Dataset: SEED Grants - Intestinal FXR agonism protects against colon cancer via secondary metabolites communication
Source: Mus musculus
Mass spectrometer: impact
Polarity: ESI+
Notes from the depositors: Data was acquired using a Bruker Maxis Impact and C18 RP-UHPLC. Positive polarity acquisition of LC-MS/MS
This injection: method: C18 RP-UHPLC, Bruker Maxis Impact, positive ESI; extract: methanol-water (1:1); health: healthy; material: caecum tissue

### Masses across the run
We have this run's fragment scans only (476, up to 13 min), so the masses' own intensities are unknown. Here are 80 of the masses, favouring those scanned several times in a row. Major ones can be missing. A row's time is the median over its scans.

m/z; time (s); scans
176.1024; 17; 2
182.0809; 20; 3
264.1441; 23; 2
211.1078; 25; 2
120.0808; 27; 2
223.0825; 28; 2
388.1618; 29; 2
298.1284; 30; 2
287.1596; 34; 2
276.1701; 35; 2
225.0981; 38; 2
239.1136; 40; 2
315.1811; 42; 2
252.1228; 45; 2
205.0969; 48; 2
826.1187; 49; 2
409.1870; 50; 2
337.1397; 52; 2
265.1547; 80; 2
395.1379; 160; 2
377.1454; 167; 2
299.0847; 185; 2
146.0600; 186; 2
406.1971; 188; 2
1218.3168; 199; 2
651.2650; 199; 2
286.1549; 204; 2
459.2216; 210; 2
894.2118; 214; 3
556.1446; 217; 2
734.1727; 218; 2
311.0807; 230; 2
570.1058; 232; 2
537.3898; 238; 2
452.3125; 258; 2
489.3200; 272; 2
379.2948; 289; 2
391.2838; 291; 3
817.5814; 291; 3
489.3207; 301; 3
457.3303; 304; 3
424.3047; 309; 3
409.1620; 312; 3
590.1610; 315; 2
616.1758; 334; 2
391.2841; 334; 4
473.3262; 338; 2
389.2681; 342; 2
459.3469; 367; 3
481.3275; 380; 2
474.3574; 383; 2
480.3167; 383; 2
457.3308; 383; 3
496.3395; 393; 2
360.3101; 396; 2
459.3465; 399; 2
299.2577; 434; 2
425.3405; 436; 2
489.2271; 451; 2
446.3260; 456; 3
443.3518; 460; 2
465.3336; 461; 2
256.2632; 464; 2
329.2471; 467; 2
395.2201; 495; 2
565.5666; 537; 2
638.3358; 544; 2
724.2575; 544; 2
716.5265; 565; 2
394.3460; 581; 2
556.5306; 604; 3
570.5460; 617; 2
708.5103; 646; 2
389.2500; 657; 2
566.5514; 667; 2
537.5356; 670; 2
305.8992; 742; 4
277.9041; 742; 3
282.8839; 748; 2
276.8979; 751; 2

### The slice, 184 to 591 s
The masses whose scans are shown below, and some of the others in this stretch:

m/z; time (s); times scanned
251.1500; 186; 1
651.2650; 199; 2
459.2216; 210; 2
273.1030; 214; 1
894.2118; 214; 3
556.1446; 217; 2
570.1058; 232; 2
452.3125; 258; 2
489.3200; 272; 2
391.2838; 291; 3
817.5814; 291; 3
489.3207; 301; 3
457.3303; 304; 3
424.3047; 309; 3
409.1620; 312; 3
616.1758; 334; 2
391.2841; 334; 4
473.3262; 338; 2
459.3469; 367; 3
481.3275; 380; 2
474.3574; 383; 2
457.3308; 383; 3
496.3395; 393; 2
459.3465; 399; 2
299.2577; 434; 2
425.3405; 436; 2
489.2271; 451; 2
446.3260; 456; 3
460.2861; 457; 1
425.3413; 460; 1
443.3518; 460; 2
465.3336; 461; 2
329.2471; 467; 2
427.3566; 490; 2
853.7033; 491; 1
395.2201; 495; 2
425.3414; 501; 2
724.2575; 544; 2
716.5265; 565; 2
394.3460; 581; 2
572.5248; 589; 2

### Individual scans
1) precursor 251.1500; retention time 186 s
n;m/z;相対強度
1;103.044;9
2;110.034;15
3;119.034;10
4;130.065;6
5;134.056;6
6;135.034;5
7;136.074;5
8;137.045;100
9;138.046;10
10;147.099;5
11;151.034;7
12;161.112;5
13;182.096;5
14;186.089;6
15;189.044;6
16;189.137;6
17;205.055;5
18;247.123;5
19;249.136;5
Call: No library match. No formula scored well. Small ions: 137.045 C5H5N4O+, 130.065 C9H8N+, 119.034 C4H7O4+.

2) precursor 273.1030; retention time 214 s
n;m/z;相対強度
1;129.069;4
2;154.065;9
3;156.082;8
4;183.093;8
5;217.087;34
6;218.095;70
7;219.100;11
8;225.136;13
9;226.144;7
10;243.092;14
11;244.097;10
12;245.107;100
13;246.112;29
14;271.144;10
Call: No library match. No formula scored well. Losses from the precursor: CH2O to 243.092. Small ions: 154.065 C11H8N+.

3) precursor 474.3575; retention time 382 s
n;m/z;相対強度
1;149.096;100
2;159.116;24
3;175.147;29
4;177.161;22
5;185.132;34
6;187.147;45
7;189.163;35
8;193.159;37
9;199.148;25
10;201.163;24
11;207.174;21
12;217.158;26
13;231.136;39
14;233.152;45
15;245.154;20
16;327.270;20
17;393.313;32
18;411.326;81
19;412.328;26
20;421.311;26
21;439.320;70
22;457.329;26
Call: C29H48NO4+; most likely C29H44O4 as [M+NH4]+. No structure assigned. Confidence 0.98.
Annotated peaks:
149.096 C10H13O+
159.116 C12H15+
175.147 C13H19+
185.132 C14H17+
193.159 C13H21O+
199.148 C15H19+
201.163 C15H21+
207.174 C14H23O+
217.158 C15H21O+
245.154 C16H21O2+
411.326 C28H43O2+ (loss of CH5NO2)
421.311 C29H41O2+ (loss of 2 H2O + NH3)
439.320 C29H43O3+ (loss of H2O + NH3)
Structure candidates for C29H44O4 [M+NH4]+, most likely first:
CC(C)=CCCC1=C2C(CC3(C)C2CC(O)C2C4(C)CCC(O)C(C)C4CCC23C)OC1=O, p=0.06
30-Norhederagenin, C=C1CCC2(C(=O)O)CCC3(C)C(=CCC4C5(C)CCC(O)C(C)(CO)C5CCC43C)C2C1, p=0.03
CC1CCCC2(C(=O)O)CCC3(C)C(=CCC4C5(C)CC(=O)C(O)C(C)(C)C5CCC43C)C12, p=0.03
none of these, p=0.88

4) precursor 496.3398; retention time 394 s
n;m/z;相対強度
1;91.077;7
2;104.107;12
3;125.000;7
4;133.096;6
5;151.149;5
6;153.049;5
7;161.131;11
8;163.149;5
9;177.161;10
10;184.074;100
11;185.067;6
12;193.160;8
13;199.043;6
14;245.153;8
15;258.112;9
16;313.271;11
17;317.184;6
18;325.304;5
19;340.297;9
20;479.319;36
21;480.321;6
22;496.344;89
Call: Level 3: LPC 16:0 | C24H50NO7P | [M+H]+. The spectrum gives chain length, not branching or attachment site.
Annotated peaks:
104.107 C5H14NO+
125.000 C2H6O4P+
184.074 C5H15NO4P+
245.153 C16H21O2+
496.344 C24H51NO7P+ precursor

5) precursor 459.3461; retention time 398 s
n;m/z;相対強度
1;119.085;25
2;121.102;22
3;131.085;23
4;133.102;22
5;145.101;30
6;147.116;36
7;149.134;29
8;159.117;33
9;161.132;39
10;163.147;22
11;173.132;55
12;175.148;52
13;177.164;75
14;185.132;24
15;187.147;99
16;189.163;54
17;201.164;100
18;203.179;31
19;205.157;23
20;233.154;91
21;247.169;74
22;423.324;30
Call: C29H47O4+; most likely C29H46O4 as [M+H]+. No structure assigned. Confidence 0.99. Likely class: Prenol lipids.
Annotated peaks:
119.085 C9H11+
121.102 C9H13+
131.085 C10H11+
145.101 C11H13+
147.116 C11H15+
159.117 C12H15+
161.132 C12H17+
163.147 C12H19+
173.132 C13H17+
175.148 C13H19+
177.164 C13H21+
185.132 C14H17+
187.147 C14H19+
189.163 C14H21+
201.164 C15H21+
203.179 C15H23+
233.154 C15H21O2+
247.169 C16H23O2+
423.324 C29H43O2+ (loss of 2 H2O)

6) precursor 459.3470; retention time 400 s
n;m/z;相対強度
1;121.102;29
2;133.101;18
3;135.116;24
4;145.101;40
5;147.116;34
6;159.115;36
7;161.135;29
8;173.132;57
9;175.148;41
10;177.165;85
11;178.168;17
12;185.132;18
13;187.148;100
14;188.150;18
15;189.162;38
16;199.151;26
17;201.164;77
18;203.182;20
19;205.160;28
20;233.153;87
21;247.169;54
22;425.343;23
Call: C29H47O4+; most likely C29H46O4 as [M+H]+. No structure assigned. Confidence 0.97. Likely class: Prenol lipids.
Annotated peaks:
121.102 C9H13+
133.101 C10H13+
135.116 C10H15+
145.101 C11H13+
147.116 C11H15+
173.132 C13H17+
175.148 C13H19+
177.165 C13H21+
185.132 C14H17+
187.148 C14H19+
201.164 C15H21+
233.153 C15H21O2+
247.169 C16H23O2+

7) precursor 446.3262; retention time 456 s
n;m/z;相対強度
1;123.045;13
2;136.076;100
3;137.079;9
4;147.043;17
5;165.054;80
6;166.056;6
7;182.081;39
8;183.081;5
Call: The ion is C27H44NO4+. Confidence 1.00. Likely class: Carboxylic acids and derivatives.
Annotated peaks:
123.045 C7H7O2+
136.076 C8H10NO+
165.054 C9H9O3+
182.081 C9H12NO3+
183.081 C13H11O+

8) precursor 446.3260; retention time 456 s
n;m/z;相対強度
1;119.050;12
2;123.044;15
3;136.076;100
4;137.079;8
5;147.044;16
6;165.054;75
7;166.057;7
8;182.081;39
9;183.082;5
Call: The ion is C27H44NO4+. Confidence 1.00. Likely class: Carboxylic acids and derivatives.
Annotated peaks:
119.050 C8H7O+
123.044 C7H7O2+
136.076 C8H10NO+
147.044 C9H7O2+
165.054 C9H9O3+
182.081 C9H12NO3+

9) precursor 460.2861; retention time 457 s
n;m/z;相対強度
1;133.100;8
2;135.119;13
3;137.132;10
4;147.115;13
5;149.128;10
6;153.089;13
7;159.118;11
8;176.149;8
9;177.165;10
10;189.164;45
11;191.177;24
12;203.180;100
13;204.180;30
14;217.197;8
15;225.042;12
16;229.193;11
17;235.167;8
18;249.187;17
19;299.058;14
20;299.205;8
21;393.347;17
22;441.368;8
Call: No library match. No formula scored well. Small ions: 149.128 C6H17N2O2+, 137.132 C10H17+.

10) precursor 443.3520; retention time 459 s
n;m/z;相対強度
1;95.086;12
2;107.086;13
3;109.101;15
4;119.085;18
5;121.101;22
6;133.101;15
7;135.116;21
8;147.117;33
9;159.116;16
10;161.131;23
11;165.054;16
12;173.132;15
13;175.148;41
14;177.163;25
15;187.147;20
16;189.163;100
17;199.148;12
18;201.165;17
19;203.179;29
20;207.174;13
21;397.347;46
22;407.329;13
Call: Level 3: related to the [M+H]+ ion of Hederagenin, CC1(C)CCC2(C(=O)O)CCC3(C)C(=CCC4C5(C)CCC(O)C(C)(CO)C5CCC43C)C2C1, with -CH2O (-30.0106 Da). (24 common, 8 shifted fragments) Likely C29H46O3, observed as [M+H]+. The formula is firmer than the structure.
Annotated peaks:
95.086 C7H11+
107.086 C8H11+
109.101 C8H13+
119.085 C9H11+
121.101 C9H13+
133.101 C10H13+
135.116 C10H15+
147.117 C11H15+
159.116 C12H15+
173.132 C13H17+
175.148 C13H19+
177.163 C13H21+
187.147 C14H19+
189.163 C14H21+
203.179 C15H23+
207.174 C14H23O+
397.347 C28H45O+ (loss of CH2O2)

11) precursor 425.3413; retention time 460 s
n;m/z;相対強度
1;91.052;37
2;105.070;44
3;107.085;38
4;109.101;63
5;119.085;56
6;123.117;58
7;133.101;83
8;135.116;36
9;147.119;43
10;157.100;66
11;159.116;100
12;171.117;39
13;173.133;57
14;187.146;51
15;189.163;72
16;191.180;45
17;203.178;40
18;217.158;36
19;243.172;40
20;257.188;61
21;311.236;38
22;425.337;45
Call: Comes out with scan 10, and the two masses fit one molecule, C29H46O3, as [M+H]+ there and [M+H-H2O]+ here. The ion is then C29H45O2+.
Annotated peaks:
105.070 C8H9+
107.085 C8H11+
109.101 C8H13+
119.085 C9H11+
123.117 C9H15+
133.101 C10H13+
159.116 C12H15+
171.117 C13H15+
173.133 C13H17+
189.163 C14H21+
191.180 C14H23+
217.158 C15H21O+
425.337 C29H45O2+ precursor

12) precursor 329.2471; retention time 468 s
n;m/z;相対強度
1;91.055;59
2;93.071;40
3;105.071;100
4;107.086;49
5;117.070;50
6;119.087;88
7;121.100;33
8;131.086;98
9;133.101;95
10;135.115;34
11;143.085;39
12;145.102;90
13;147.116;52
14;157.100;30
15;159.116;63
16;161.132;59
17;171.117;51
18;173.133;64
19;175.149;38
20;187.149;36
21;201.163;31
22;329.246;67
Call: The ion is C22H33O2+. Confidence 1.00. Likely class: Fatty Acyls.
Annotated peaks:
91.055 C7H7+
105.071 C8H9+
107.086 C8H11+
117.070 C9H9+
131.086 C10H11+
133.101 C10H13+
143.085 C11H11+
145.102 C11H13+
147.116 C11H15+
157.100 C12H13+
159.116 C12H15+
161.132 C12H17+
171.117 C13H15+
173.133 C13H17+
175.149 C13H19+
187.149 C14H19+
201.163 C15H21+
329.246 C22H33O2+ precursor

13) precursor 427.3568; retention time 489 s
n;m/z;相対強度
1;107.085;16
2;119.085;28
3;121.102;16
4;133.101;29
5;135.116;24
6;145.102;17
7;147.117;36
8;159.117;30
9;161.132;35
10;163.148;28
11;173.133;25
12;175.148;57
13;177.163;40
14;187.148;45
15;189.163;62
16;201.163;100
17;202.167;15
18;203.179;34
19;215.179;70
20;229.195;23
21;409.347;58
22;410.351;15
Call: The ion is C29H47O2+. Confidence 1.00.
Annotated peaks:
107.085 C8H11+
119.085 C9H11+
121.102 C9H13+
133.101 C10H13+
135.116 C10H15+
145.102 C11H13+
147.117 C11H15+
159.117 C12H15+
161.132 C12H17+
163.148 C12H19+
173.133 C13H17+
175.148 C13H19+
177.163 C13H21+
187.148 C14H19+
189.163 C14H21+
201.163 C15H21+
203.179 C15H23+
215.179 C16H23+
229.195 C17H25+
409.347 C29H45O+ (loss of H2O)

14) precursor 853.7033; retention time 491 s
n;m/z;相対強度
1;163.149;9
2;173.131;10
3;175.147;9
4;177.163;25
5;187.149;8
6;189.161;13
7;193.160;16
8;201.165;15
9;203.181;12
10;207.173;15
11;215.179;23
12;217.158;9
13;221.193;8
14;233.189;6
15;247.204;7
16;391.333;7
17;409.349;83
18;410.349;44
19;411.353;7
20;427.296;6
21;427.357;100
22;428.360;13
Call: The ion is C58H93O4+.

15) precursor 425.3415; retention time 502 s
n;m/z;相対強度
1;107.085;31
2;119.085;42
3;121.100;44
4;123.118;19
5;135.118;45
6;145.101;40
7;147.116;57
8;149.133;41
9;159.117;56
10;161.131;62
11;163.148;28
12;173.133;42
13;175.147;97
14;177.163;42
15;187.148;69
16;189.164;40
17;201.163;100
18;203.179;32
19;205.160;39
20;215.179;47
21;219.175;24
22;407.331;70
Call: The ion is C29H45O2+. Confidence 1.00.
Annotated peaks:
107.085 C8H11+
119.085 C9H11+
121.100 C9H13+
145.101 C11H13+
147.116 C11H15+
149.133 C11H17+
159.117 C12H15+
163.148 C12H19+
173.133 C13H17+
175.147 C13H19+
177.163 C13H21+
187.148 C14H19+
189.164 C14H21+
201.163 C15H21+
203.179 C15H23+
215.179 C16H23+
219.175 C15H23O+
407.331 C29H43O+ (loss of H2O)

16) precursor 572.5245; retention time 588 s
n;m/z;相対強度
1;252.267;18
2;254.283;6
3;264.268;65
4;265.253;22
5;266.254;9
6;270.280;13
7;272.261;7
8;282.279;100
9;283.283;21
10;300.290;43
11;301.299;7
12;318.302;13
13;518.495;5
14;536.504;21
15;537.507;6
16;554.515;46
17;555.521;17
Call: C34H70NO5+; most likely C34H69NO5 as [M+H]+. No structure assigned. Confidence 0.98.
Annotated peaks:
254.283 C17H36N+
264.268 C18H34N+
265.253 C18H33O+
270.280 C17H36NO+
282.279 C18H36NO+
300.290 C18H38NO2+
518.495 C34H64NO2+ (loss of 3 H2O)
536.504 C34H66NO3+ (loss of 2 H2O)
554.515 C34H68NO4+ (loss of H2O)

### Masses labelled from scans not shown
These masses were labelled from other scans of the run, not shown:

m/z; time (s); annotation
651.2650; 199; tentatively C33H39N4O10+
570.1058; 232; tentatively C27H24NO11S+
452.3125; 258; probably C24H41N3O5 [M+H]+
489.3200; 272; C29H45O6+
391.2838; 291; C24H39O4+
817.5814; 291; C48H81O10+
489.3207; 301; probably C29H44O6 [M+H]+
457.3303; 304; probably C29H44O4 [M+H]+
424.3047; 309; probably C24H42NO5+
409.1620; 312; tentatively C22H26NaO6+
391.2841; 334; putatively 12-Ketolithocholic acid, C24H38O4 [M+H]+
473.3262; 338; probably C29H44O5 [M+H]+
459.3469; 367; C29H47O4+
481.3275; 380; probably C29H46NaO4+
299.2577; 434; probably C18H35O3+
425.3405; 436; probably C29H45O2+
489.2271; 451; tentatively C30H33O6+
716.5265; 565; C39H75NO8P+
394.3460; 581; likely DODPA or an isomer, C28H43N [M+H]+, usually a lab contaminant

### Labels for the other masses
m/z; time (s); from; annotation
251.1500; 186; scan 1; unassigned
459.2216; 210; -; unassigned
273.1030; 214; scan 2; unassigned
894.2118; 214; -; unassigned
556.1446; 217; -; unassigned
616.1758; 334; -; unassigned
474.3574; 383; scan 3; probably C29H44O4 [M+NH4]+
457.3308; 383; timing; probably [M+H]+ of the molecule that gives 474.3574 (C29H44O4)
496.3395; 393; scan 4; LPC 16:0, C24H50NO7P [M+H]+
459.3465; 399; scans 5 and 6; probably C29H46O4 [M+H]+
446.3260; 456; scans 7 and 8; C27H44NO4+
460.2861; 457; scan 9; unassigned
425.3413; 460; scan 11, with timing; probably [M+H-H2O]+ of the molecule that gives 443.3518 (C29H46O3)
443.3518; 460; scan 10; probably C29H46O3 [M+H]+
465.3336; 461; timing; probably [M+Na]+ of the molecule that gives 443.3518 (C29H46O3)
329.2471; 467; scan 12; C22H33O2+
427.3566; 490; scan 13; C29H47O2+
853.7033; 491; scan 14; probably C58H93O4+
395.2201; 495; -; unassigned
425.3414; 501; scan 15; C29H45O2+
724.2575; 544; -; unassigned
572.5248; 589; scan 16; probably C34H69NO5 [M+H]+

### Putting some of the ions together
- At 383 s, 2 masses probably come from one molecule, C29H44O4: 474.3574 [M+NH4]+ and 457.3308 [M+H]+.
- At 460 s, 3 masses probably come from one molecule, C29H46O3: 443.3518 [M+H]+, 465.3336 [M+Na]+ and 425.3413 [M+H-H2O]+.